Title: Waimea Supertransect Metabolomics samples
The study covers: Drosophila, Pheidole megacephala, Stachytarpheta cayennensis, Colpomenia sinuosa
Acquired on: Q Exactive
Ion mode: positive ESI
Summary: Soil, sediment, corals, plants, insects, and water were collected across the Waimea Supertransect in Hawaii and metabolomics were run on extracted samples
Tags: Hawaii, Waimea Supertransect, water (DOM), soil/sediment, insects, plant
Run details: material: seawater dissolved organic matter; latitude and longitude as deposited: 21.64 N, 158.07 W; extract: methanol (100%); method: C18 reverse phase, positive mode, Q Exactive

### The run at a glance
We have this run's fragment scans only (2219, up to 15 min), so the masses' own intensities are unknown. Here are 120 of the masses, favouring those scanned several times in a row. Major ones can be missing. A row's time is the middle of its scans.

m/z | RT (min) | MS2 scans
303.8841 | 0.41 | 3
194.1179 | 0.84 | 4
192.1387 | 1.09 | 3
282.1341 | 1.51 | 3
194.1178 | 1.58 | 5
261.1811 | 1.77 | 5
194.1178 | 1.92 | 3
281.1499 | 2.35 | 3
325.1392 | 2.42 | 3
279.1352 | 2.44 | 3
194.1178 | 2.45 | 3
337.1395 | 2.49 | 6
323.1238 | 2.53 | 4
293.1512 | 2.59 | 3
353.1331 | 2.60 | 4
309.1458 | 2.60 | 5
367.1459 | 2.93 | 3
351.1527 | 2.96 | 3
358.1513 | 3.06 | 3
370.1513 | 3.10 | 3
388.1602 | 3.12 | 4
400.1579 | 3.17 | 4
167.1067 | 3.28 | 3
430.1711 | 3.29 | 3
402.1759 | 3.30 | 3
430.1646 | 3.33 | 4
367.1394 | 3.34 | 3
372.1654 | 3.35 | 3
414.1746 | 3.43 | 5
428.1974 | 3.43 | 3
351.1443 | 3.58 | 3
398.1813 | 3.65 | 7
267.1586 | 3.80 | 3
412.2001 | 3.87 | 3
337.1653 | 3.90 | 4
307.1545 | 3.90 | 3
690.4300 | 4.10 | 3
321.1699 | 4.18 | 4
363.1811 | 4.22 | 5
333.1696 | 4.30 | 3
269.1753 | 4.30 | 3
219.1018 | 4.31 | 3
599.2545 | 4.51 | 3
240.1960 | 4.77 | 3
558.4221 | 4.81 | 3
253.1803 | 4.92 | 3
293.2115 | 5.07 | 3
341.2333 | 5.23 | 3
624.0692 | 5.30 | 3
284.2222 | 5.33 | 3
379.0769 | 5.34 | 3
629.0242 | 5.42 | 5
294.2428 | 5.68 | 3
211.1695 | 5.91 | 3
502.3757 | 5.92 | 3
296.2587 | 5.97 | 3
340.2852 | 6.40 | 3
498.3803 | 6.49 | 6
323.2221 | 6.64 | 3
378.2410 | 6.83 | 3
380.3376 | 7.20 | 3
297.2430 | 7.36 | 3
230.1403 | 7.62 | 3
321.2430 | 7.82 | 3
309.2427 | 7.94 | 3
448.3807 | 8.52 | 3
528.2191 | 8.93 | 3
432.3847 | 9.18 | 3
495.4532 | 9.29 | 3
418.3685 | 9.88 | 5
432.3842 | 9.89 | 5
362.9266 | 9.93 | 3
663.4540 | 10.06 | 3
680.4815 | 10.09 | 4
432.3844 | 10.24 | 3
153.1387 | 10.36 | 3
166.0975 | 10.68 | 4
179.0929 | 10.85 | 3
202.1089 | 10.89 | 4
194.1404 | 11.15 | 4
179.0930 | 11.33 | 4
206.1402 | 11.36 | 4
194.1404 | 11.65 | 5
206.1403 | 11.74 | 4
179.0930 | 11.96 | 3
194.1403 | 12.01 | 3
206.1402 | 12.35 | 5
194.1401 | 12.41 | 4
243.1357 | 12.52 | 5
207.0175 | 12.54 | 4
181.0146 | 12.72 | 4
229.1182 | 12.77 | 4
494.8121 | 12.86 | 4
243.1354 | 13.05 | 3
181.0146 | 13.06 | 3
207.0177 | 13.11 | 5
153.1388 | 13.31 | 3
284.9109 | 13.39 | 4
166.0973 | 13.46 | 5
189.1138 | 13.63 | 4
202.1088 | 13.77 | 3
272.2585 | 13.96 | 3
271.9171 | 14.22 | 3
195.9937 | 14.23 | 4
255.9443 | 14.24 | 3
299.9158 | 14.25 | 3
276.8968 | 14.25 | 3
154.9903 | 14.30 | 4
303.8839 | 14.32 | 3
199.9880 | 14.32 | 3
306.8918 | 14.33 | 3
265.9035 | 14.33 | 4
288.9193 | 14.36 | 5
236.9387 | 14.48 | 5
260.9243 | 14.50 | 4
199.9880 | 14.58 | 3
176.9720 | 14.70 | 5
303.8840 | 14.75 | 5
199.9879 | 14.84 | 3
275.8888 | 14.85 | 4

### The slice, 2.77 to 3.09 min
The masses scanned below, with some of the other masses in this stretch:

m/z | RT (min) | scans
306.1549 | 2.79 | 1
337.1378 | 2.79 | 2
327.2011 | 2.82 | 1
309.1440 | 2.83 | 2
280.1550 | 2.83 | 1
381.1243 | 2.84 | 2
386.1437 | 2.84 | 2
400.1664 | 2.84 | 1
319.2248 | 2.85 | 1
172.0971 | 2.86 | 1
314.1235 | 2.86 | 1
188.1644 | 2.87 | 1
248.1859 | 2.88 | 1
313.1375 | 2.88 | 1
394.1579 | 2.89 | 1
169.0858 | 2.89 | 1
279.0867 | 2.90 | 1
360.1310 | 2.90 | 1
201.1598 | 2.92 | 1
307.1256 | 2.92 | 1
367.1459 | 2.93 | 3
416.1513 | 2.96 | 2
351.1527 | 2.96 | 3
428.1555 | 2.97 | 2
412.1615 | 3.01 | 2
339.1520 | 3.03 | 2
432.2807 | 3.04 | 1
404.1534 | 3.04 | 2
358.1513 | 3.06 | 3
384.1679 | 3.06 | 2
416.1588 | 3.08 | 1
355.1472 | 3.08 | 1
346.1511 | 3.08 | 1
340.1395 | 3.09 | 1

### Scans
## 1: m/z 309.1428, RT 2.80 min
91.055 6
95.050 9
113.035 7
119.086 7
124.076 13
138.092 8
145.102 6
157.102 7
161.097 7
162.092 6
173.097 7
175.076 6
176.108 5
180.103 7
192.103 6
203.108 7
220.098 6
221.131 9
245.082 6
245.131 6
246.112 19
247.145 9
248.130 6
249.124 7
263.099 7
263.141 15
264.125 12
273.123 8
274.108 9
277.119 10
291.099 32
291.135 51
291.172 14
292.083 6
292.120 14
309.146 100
Neutral losses: 2 H2O to 273.123. By mass alone: 157.102 C12H13+, 145.102 C11H13+, 138.092 C8H12NO+, 124.076 C7H10NO+, 119.086 C9H11+, 113.035 C4H5N2O2+, 95.050 C6H7O+. No confident formula. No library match.

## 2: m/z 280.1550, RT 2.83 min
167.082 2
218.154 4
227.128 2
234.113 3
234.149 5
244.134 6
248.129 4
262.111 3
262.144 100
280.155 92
The ion is C15H22NO4+. Estimated probability 1.00.
Fragment ions:
  218.154 = C14H20NO+
  234.149 = C14H20NO2+
  244.134 = C15H18NO2+
  248.129 = C14H18NO3+
  262.144 = C15H20NO3+
  280.155 = C15H22NO4+ (precursor)

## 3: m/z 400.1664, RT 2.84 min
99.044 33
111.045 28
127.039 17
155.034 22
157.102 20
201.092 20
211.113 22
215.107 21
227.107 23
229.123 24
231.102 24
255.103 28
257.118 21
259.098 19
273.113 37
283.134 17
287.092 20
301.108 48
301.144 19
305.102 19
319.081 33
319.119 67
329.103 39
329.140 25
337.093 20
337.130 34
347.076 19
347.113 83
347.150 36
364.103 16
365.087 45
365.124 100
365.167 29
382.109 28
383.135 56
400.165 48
By mass alone: 157.102 C12H13+, 127.039 C6H7O3+, 111.045 C6H7O2+, 99.044 C5H7O2+. No confident formula. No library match.

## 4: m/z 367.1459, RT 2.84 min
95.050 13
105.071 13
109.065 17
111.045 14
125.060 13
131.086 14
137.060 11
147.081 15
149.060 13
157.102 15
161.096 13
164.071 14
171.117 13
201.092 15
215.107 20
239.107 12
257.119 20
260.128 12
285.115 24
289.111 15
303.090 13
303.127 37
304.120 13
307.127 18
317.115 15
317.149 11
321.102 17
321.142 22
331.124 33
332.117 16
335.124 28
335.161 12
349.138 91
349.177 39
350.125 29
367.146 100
Neutral losses: CH2O2 to 321.142. By mass alone: 171.117 C13H15+, 157.102 C12H13+, 131.086 C10H11+, 125.060 C7H9O2+, 111.045 C6H7O2+, 109.065 C7H9O+, 105.071 C8H9+, 95.050 C6H7O+. No confident formula. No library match.

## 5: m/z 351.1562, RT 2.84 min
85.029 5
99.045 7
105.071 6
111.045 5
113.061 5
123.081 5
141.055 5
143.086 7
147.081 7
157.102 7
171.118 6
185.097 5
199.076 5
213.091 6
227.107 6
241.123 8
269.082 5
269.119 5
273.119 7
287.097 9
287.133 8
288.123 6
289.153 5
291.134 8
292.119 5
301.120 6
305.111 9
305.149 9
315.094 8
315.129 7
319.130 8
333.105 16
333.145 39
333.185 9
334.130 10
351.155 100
Tentative composition C17H23N2O6+. A better scan would help confirm this. Estimated probability 0.68.
Fragment ions:
  85.029 = C4H5O2+
  99.045 = C5H7O2+
  105.071 = C8H9+
  111.045 = C6H7O2+
  113.061 = C6H9O2+
  123.081 = C8H11O+
  141.055 = C7H9O3+
  143.086 = C11H11+
  147.081 = C10H11O+
  157.102 = C12H13+
  171.118 = C13H15+
  185.097 = C13H13O+
  199.076 = C13H11O2+
  213.091 = C14H13O2+
  227.107 = C15H15O2+
  241.123 = C16H17O2+
  269.082 = C16H13O4+
  288.123 = C16H18NO4+
  292.119 = C15H18NO5+
  301.120 = C16H17N2O4+
  319.130 = C16H19N2O5+
  333.145 = C17H21N2O5+
  334.130 = C17H20NO6+
  351.155 = C17H23N2O6+ (precursor)

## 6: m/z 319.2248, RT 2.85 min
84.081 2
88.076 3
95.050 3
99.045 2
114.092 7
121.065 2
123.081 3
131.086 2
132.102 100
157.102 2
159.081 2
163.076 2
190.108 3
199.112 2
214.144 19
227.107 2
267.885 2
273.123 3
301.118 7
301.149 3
By mass alone: 132.102 C6H14NO2+, 114.092 C6H12NO+. No confident formula. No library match.

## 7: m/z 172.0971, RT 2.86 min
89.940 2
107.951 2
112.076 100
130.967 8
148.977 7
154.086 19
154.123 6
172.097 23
C8H14NO3+; most likely C8H13NO3 as [M+H]+. No structure assigned. Estimated probability 0.94.
Fragment ions:
  112.076 = C6H10NO+
  154.086 = C8H12NO2+
  172.097 = C8H14NO3+ (precursor)

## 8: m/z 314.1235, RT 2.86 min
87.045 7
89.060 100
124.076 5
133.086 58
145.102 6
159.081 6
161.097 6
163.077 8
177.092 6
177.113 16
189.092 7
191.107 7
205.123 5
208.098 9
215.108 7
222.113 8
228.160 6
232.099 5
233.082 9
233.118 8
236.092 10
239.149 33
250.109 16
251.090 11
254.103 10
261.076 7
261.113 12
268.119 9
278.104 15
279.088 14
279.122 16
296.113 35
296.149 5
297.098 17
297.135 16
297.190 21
C14H20NO7+; most likely C14H19NO7 as [M+H]+. No structure assigned. Estimated probability 0.81.
Fragment ions:
  87.045 = C4H7O2+
  89.060 = C4H9O2+
  124.076 = C7H10NO+
  133.086 = C6H13O3+
  145.102 = C11H13+
  159.081 = C11H11O+
  161.097 = C11H13O+
  163.077 = C10H11O2+
  177.092 = C11H13O2+
  177.113 = C8H17O4+
  189.092 = C12H13O2+
  191.107 = C12H15O2+
  205.123 = C13H17O2+
  208.098 = C11H14NO3+
  222.113 = C12H16NO3+
  233.082 = C13H13O4+
  236.092 = C12H14NO4+
  250.109 = C13H16NO4+
  254.103 = C12H16NO5+
  261.076 = C14H13O5+
  268.119 = C13H18NO5+
  278.104 = C14H16NO5+
  279.088 = C14H15O6+
  296.113 = C14H18NO6+
  297.098 = C14H17O7+

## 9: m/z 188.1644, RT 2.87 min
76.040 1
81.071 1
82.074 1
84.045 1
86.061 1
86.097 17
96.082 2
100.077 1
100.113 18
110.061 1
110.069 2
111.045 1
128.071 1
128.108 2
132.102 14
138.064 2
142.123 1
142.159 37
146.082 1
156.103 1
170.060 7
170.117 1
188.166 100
C10H22NO2+; most likely C10H21NO2 as [M+H]+. No structure assigned. Estimated probability 0.96. Class: Carboxylic acids and derivatives.
Fragment ions:
  76.040 = C2H6NO2+
  86.097 = C5H12N+
  96.082 = C6H10N+
  100.113 = C6H14N+
  128.108 = C7H14NO+
  132.102 = C6H14NO2+
  142.159 = C9H20N+
  188.166 = C10H22NO2+ (precursor)
Ranked candidates for C10H21NO2 [M+H]+:
  2-(dibutylamino)acetic acid, CCCCN(CCCC)CC(=O)O: 0.36
  something else: 0.64

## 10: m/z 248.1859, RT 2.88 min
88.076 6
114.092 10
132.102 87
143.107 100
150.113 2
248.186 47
The ion is C12H26NO4+. Estimated probability 1.00. Class: Fatty Acyls.
Fragment ions:
  88.076 = C4H10NO+
  114.092 = C6H12NO+
  132.102 = C6H14NO2+
  143.107 = C8H15O2+
  248.186 = C12H26NO4+ (precursor)

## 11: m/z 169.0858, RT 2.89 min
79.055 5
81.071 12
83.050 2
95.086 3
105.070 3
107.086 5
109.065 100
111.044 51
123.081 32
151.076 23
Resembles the [M+H-H2O]+ spectrum of 3-hydroxy-4,6-nonadienoic acid (CCC=CC=CC(O)CC(=O)O, m/z 153.0910); the precursor differs by +O. (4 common, 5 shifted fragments) Ion formula C9H13O3+. The scaffold is a hypothesis.
Fragment ions:
  79.055 = C6H7+
  81.071 = C6H9+
  83.050 = C5H7O+
  105.070 = C8H9+
  107.086 = C8H11+
  109.065 = C7H9O+
  111.044 = C6H7O2+
  123.081 = C8H11O+
  151.076 = C9H11O2+

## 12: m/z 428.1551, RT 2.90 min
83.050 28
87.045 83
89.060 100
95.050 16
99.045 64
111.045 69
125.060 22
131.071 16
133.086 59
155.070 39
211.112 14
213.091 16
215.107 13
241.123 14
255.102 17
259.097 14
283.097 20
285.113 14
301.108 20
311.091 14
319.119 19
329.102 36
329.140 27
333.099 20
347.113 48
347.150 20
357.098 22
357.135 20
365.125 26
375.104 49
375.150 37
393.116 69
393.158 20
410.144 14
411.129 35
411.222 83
C19H26NO10+; most likely C19H22O10 as [M+NH4]+. No structure assigned. Estimated probability 0.92.
Fragment ions:
  83.050 = C5H7O+
  87.045 = C4H7O2+
  89.060 = C4H9O2+
  95.050 = C6H7O+
  99.045 = C5H7O2+
  111.045 = C6H7O2+
  125.060 = C7H9O2+
  131.071 = C6H11O3+
  133.086 = C6H13O3+
  155.070 = C8H11O3+
  211.112 = C15H15O+
  213.091 = C14H13O2+
  215.107 = C14H15O2+
  241.123 = C16H17O2+
  255.102 = C16H15O3+
  259.097 = C15H15O4+
  283.097 = C17H15O4+
  285.113 = C17H17O4+
  301.108 = C17H17O5+
  319.119 = C17H19O6+
  329.102 = C18H17O6+
  333.099 = C17H17O7+
  347.113 = C18H19O7+
  357.098 = C19H17O7+
  365.125 = C18H21O8+

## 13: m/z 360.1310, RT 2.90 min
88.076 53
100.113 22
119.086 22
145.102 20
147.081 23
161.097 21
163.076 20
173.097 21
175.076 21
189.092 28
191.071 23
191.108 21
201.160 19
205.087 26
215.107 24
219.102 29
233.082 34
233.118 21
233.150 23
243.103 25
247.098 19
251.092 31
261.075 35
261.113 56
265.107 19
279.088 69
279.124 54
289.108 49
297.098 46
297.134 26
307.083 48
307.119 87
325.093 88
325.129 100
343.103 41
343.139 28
The ion is C15H22NO9+. Estimated probability 0.99.
Fragment ions:
  119.086 = C9H11+
  145.102 = C11H13+
  147.081 = C10H11O+
  161.097 = C11H13O+
  163.076 = C10H11O2+
  173.097 = C12H13O+
  175.076 = C11H11O2+
  189.092 = C12H13O2+
  191.071 = C11H11O3+
  191.108 = C12H15O2+
  205.087 = C12H13O3+
  215.107 = C14H15O2+
  219.102 = C13H15O3+
  233.082 = C13H13O4+
  233.118 = C14H17O3+
  247.098 = C14H15O4+
  251.092 = C13H15O5+
  265.107 = C14H17O5+
  279.088 = C14H15O6+
  297.098 = C14H17O7+
  307.083 = C15H15O7+
  325.093 = C15H17O8+
  343.103 = C15H19O9+

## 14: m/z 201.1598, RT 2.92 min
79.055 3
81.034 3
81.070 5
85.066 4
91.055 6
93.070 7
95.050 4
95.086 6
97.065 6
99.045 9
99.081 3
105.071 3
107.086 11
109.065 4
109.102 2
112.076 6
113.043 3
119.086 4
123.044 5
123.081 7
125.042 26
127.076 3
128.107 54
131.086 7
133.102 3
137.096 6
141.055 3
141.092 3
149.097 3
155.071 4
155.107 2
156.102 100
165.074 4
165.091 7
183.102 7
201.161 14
Tentative composition C10H21N2O2+. Estimated probability 0.60.
Fragment ions:
  81.070 = C6H9+
  91.055 = C7H7+
  93.070 = C7H9+
  95.086 = C7H11+
  97.065 = C6H9O+
  99.045 = C5H7O2+
  107.086 = C8H11+
  112.076 = C6H10NO+
  119.086 = C9H11+
  123.081 = C8H11O+
  128.107 = C7H14NO+
  137.096 = C9H13O+
  156.102 = C8H14NO2+
  201.161 = C10H21N2O2+ (precursor)
Ranked candidates for C10H20N2O2 [M+H]+:
  6-acetamido-N-ethylhexanamide, CCNC(=O)CCCCCNC(C)=O: 0.14
  something else: 0.86

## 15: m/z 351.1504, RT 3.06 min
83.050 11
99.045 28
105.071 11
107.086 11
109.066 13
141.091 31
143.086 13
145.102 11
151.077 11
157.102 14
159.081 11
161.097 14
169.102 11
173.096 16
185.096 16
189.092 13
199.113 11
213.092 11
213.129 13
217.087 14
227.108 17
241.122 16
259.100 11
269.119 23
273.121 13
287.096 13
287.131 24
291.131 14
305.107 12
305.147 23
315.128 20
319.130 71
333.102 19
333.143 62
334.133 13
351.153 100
Reads as metal adduct ion. Estimated probability 0.57.

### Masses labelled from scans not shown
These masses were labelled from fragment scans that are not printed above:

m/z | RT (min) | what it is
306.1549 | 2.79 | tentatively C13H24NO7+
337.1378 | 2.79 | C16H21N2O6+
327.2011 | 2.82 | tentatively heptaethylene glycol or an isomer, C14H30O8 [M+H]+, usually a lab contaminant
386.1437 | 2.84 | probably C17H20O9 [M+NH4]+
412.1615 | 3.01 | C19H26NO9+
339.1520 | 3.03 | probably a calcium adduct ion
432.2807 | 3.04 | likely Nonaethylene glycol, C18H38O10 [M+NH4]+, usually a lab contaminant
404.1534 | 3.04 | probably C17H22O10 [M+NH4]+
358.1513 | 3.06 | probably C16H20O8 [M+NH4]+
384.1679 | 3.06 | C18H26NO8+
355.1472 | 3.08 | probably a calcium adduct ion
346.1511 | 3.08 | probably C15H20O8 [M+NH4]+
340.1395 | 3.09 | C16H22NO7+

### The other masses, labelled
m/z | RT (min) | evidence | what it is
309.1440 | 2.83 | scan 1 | unknown
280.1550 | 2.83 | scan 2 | C15H22NO4+
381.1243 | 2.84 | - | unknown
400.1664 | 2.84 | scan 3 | unknown
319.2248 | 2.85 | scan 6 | unknown
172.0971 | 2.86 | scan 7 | probably C8H13NO3 [M+H]+
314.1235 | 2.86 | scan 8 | probably C14H19NO7 [M+H]+
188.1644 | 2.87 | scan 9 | probably C10H21NO2 [M+H]+
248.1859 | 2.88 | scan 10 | C12H26NO4+
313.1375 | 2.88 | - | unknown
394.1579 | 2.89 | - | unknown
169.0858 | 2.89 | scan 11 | C9H13O3+
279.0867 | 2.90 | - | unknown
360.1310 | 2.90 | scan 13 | C15H22NO9+
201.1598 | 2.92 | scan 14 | tentatively C10H21N2O2+
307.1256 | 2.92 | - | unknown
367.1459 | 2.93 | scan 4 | unknown
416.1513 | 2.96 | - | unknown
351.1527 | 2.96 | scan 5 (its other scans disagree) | tentatively C17H23N2O6+
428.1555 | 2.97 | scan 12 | probably C19H22O10 [M+NH4]+
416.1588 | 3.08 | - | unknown